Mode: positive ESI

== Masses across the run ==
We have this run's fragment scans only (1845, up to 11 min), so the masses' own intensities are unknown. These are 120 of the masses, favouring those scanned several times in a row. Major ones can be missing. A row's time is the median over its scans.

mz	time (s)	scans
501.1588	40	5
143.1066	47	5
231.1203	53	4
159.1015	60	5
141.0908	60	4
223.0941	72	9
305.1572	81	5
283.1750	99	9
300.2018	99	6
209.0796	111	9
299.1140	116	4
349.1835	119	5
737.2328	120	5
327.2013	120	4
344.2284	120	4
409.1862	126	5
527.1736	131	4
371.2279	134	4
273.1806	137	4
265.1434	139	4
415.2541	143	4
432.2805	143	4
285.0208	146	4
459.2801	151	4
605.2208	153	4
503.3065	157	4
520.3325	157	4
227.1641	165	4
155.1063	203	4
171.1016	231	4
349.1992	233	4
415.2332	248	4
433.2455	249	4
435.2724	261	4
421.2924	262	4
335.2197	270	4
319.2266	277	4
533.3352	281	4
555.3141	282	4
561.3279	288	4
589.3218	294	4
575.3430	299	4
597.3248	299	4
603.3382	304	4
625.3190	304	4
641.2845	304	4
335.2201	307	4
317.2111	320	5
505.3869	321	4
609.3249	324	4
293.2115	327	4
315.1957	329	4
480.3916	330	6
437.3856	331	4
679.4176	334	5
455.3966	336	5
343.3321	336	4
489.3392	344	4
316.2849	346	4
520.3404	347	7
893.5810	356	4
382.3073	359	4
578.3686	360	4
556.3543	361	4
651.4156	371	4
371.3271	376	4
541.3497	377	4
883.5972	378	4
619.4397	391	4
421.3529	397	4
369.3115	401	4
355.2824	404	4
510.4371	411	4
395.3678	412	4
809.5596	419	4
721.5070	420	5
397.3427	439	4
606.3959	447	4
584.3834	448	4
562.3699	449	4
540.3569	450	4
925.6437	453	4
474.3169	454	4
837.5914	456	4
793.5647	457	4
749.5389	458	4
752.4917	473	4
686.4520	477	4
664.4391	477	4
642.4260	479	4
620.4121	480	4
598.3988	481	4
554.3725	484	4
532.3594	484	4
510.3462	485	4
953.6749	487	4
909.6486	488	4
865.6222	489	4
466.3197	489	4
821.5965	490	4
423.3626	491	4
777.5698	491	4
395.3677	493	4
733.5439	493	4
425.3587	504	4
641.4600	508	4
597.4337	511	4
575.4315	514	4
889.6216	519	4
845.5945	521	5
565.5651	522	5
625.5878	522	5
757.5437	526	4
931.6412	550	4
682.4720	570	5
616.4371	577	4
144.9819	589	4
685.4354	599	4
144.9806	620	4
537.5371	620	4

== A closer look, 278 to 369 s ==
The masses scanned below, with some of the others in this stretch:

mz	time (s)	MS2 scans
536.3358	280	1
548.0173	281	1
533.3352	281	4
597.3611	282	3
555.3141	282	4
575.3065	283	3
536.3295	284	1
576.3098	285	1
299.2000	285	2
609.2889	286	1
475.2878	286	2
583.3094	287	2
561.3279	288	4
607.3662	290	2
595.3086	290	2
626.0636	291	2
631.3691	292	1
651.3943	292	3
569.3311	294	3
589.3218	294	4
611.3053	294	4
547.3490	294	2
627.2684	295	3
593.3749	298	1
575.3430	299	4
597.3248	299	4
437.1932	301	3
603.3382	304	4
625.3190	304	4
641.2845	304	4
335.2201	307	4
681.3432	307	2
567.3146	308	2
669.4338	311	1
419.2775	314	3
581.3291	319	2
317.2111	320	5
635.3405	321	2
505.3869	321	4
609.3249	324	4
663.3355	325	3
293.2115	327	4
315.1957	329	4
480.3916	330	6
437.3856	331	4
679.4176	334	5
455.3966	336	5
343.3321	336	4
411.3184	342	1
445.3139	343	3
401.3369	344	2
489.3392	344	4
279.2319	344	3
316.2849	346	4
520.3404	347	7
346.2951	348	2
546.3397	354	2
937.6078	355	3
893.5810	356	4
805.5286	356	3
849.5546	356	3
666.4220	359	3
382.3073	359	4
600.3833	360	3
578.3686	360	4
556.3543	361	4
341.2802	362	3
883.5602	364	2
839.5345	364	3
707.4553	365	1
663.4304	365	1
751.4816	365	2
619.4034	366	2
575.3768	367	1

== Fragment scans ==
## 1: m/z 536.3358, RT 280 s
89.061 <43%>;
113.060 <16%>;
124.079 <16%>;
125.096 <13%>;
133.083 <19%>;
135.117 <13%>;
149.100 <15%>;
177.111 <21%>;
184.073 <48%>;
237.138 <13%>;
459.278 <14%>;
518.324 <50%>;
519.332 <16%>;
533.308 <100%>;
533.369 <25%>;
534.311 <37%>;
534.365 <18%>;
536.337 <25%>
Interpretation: The ion is C26H51NO8P+. This scan alone may not settle the call.

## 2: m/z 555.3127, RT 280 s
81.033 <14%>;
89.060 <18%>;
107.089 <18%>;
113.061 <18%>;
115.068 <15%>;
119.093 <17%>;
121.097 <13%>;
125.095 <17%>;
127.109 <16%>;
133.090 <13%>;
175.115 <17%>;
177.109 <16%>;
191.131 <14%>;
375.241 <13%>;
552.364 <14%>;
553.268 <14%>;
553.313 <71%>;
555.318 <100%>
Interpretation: Fragments with one fitting formula: 121.097 C4H13N2O2+, 89.060 C4H9O2+. Commonly read as 89.060 (polyethylene glycol unit), though other structures fit.

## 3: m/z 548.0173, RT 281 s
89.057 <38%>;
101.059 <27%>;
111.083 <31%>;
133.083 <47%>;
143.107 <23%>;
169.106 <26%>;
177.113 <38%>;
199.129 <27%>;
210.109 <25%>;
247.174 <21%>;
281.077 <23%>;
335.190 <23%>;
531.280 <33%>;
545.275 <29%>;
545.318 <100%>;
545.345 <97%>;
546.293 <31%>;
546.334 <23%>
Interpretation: Fragments with one fitting formula: 143.107 C8H15O2+.

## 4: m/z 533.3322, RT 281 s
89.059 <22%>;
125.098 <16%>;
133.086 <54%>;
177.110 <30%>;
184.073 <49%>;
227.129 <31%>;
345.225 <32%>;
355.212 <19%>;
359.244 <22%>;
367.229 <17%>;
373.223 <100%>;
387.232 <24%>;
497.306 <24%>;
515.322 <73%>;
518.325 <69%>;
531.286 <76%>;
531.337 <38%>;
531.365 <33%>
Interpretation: Losses from the precursor: H2O to 515.322. Fragments with one fitting formula: 89.059 C4H9O2+. Commonly read as 89.059 (polyethylene glycol unit), though other structures fit.

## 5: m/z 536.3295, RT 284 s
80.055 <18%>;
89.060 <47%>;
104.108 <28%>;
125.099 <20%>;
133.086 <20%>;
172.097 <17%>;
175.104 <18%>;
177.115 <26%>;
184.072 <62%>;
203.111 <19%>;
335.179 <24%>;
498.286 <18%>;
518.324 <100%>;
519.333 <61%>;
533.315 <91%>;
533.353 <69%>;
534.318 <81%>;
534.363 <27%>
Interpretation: Fragments with one fitting formula: 172.097 C8H14NO3+, 89.060 C4H9O2+. Commonly read as 89.060 (polyethylene glycol unit), though other structures fit.

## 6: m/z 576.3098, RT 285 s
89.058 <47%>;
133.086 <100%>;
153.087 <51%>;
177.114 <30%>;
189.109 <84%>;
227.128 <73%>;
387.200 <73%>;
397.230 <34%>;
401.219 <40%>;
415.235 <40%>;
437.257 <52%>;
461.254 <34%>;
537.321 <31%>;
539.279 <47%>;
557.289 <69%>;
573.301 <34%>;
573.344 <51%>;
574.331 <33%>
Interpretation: No confident match or formula.

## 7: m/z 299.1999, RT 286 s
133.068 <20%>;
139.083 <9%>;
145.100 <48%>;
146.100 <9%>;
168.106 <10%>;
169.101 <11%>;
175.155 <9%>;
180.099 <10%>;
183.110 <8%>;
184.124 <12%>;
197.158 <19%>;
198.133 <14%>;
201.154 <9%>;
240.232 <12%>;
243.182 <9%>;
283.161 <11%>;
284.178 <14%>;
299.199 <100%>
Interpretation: Ion formula probably C20H27O2+.

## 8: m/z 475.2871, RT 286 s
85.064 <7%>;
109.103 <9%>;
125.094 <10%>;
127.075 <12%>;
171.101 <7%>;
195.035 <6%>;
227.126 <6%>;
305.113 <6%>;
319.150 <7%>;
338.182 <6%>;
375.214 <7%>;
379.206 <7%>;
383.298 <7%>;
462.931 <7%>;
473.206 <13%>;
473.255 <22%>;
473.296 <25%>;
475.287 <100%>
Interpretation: Ion formula probably C28H40FO5+. This scan alone may not settle the call.

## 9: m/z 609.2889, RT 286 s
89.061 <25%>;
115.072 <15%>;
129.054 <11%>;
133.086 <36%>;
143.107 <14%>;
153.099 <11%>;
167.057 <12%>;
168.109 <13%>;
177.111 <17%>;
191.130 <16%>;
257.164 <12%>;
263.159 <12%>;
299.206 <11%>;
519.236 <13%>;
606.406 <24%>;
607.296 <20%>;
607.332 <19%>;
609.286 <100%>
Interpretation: Fragments with one fitting formula: 129.054 C6H9O3+.

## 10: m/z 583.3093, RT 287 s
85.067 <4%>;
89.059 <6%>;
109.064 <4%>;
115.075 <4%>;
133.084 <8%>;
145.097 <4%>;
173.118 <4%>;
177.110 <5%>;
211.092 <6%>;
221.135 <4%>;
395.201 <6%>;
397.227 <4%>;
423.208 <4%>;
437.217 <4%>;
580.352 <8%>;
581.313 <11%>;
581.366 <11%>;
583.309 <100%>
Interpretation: The ion is C28H48NaO11+. Another ion of the same compound would help confirm this.

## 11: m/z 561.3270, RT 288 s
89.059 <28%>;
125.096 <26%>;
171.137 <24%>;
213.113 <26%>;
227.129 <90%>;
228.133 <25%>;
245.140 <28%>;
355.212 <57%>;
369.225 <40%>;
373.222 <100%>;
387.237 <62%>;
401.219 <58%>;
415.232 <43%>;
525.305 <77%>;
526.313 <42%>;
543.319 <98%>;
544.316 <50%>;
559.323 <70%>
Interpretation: The ion is C28H49O11+. This scan alone may not settle the call.

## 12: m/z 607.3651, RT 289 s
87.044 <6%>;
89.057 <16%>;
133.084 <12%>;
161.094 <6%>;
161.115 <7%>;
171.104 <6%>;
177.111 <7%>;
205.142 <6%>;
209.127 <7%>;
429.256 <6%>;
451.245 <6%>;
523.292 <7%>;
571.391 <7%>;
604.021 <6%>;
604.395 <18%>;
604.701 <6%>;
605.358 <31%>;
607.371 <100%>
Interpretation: Fragments with one fitting formula: 87.044 C4H7O2+.

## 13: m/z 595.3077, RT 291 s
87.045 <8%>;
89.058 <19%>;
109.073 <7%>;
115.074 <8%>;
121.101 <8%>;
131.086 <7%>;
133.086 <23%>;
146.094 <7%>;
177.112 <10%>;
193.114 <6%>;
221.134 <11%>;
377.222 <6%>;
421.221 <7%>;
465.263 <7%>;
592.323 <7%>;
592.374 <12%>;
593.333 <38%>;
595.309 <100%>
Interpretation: Ion formula probably C29H48NaO11+. Another ion of the same compound would help confirm this.

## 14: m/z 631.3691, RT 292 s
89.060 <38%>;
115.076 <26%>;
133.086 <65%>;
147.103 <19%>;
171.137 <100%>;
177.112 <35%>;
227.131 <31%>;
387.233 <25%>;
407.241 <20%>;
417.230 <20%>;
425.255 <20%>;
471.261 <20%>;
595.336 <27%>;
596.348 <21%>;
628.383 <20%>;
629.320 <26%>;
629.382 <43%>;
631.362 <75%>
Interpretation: Fragments with one fitting formula: 89.060 C4H9O2+. Commonly read as 89.060 (polyethylene glycol unit), though other structures fit.

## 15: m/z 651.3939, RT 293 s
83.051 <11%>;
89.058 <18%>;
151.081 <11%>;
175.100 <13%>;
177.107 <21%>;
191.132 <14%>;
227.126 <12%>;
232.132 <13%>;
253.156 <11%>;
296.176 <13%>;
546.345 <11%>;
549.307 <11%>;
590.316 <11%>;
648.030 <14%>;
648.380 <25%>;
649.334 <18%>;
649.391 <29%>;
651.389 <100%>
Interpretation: Ion formula probably C36H59O8S+. This scan alone may not settle the call. Some main peaks are unassigned, so the spectrum may be mixed.

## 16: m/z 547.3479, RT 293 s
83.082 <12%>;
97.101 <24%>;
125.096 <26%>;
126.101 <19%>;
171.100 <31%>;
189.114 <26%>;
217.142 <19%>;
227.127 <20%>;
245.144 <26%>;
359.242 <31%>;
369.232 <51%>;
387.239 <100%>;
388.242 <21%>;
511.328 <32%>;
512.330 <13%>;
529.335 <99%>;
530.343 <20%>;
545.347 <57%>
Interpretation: The ion is C28H51O10+. This scan alone may not settle the call.

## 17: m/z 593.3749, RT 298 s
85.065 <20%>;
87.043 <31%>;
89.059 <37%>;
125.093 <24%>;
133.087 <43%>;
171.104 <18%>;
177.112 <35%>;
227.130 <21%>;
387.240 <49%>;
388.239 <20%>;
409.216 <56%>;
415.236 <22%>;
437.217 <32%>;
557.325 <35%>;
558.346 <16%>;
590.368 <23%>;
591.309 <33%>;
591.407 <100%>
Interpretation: Fragments with one fitting formula: 89.059 C4H9O2+, 85.065 C5H9O+. Commonly read as 89.059 (polyethylene glycol unit), though other structures fit.

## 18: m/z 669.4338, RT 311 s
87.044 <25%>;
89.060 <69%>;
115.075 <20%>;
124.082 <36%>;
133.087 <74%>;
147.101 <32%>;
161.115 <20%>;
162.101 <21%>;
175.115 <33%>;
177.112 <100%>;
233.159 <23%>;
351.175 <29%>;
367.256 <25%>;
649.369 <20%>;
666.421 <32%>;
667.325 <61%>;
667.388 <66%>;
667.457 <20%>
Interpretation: Fragments with one fitting formula: 115.075 C6H11O2+, 87.044 C4H7O2+.

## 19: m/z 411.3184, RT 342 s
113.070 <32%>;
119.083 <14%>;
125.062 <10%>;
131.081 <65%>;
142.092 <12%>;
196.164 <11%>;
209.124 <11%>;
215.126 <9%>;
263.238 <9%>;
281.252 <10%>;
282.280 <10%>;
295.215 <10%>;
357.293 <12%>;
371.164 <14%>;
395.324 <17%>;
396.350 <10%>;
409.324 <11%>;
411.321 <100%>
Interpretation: Fragments with one fitting formula: 131.081 C5H11N2O2+, 113.070 C5H9N2O+.

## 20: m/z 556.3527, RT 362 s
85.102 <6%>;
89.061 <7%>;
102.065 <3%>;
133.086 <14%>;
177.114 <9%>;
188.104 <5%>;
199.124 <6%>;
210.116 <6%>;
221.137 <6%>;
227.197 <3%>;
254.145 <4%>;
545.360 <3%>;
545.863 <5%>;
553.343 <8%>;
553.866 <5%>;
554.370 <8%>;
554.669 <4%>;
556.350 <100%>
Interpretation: Not annotated.

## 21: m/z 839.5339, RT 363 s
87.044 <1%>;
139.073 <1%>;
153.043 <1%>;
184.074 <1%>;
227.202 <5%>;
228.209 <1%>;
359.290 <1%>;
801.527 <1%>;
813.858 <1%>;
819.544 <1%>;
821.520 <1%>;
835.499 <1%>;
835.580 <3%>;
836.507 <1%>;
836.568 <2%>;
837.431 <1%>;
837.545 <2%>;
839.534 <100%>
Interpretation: Ion formula probably C40H80NaO16+. Another ion of the same compound would help confirm this.

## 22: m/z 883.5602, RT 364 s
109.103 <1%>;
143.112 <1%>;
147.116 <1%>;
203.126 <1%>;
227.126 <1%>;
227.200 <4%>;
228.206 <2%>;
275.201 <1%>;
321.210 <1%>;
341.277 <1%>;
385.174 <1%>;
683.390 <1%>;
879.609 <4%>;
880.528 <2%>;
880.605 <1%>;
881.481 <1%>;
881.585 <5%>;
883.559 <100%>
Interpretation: Ion formula probably C42H84NaO17+. Another ion of the same compound would help confirm this.

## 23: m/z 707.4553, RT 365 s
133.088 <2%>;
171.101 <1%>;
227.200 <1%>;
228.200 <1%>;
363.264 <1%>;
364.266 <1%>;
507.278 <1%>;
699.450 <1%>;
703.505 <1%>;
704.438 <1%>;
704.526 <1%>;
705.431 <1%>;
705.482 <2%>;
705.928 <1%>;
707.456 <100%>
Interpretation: Ion formula probably C34H68NaO13+. This scan alone may not settle the call.

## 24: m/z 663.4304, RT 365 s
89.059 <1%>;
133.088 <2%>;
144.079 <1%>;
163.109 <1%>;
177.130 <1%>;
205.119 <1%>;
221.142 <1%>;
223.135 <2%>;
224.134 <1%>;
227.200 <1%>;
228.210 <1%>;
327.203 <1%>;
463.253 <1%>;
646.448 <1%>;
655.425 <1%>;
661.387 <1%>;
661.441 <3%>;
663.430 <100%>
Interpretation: Ion formula probably C32H64NaO12+. Another ion of the same compound would help confirm this.

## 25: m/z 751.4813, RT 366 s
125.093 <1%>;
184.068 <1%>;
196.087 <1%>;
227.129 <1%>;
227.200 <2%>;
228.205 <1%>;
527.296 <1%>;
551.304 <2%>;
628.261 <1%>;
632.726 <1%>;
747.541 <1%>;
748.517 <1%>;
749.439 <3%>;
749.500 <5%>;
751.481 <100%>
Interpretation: Ion formula probably C36H72NaO14+. This scan alone may not settle the call.

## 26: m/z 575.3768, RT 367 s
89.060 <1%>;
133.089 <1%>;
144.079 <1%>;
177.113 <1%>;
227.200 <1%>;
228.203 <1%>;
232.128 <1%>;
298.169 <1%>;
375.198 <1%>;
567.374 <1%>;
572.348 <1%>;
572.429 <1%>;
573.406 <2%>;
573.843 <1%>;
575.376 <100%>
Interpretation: Ion formula probably C28H56NaO10+. This scan alone may not settle the call.

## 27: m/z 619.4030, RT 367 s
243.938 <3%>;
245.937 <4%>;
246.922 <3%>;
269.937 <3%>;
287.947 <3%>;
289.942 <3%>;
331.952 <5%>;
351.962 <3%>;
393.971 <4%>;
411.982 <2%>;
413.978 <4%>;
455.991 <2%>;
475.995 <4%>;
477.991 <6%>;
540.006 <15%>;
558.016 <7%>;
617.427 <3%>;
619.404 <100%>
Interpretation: Ion formula probably C30H60NaO11+. This scan alone may not settle the call.

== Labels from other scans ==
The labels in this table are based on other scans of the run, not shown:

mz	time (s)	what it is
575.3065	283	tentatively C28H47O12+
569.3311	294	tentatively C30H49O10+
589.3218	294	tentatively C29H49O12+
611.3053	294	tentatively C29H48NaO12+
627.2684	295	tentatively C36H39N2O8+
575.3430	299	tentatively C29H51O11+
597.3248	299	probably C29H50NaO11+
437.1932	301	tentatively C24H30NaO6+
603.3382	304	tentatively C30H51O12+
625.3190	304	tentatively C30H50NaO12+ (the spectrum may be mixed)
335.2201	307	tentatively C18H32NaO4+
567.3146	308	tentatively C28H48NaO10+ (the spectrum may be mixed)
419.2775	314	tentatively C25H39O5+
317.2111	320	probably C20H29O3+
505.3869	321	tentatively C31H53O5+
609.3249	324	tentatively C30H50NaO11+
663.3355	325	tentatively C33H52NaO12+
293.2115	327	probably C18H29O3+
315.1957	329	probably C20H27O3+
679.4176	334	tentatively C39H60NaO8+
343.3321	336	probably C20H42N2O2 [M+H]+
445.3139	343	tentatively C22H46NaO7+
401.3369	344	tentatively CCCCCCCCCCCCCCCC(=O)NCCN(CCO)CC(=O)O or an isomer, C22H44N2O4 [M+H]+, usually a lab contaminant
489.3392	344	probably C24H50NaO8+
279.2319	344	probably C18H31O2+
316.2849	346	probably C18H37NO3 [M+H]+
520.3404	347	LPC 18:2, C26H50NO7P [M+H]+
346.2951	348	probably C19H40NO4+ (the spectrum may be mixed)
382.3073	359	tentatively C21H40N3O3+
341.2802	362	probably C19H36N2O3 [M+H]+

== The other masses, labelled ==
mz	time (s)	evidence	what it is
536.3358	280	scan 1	probably C26H51NO8P+
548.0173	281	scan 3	unassigned
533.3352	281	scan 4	unassigned
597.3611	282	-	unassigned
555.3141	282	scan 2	unassigned
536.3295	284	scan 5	unassigned
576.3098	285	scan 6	unassigned
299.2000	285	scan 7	tentatively C20H27O2+
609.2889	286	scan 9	unassigned
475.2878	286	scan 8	tentatively C28H40FO5+
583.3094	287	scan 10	probably C28H48NaO11+
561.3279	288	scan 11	probably C28H49O11+
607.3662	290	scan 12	unassigned
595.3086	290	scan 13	tentatively C29H48NaO11+
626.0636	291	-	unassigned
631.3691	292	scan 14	unassigned
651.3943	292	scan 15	tentatively C36H59O8S+ (the spectrum may be mixed)
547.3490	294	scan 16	probably C28H51O10+
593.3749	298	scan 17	unassigned
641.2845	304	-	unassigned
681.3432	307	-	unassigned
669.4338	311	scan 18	unassigned
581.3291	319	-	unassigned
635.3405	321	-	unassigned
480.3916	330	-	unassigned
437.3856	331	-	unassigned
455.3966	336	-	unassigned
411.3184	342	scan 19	unassigned
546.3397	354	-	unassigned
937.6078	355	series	probably an ethoxylated polymer, in a series 44.026 Da apart in neutral mass
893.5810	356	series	probably an ethoxylated polymer, in a series 44.026 Da apart in neutral mass
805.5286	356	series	probably an ethoxylated polymer, in a series 44.026 Da apart in neutral mass
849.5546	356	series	probably an ethoxylated polymer, in a series 44.026 Da apart in neutral mass
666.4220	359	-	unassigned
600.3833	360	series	probably an ethoxylated polymer, in a series 44.026 Da apart in neutral mass
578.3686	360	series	probably an ethoxylated polymer, in a series 44.026 Da apart in neutral mass
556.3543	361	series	probably an ethoxylated polymer, in a series 44.026 Da apart in neutral mass
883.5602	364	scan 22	tentatively C42H84NaO17+
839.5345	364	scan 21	tentatively C40H80NaO16+
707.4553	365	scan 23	tentatively C34H68NaO13+, in a PEG-type series, so probably a contaminant
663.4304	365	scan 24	tentatively C32H64NaO12+, in a PEG-type series, so probably a contaminant
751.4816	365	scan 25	tentatively C36H72NaO14+, in a PEG-type series, so probably a contaminant
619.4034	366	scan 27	tentatively C30H60NaO11+, in a PEG-type series, so probably a contaminant
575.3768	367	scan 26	tentatively C28H56NaO10+, in a PEG-type series, so probably a contaminant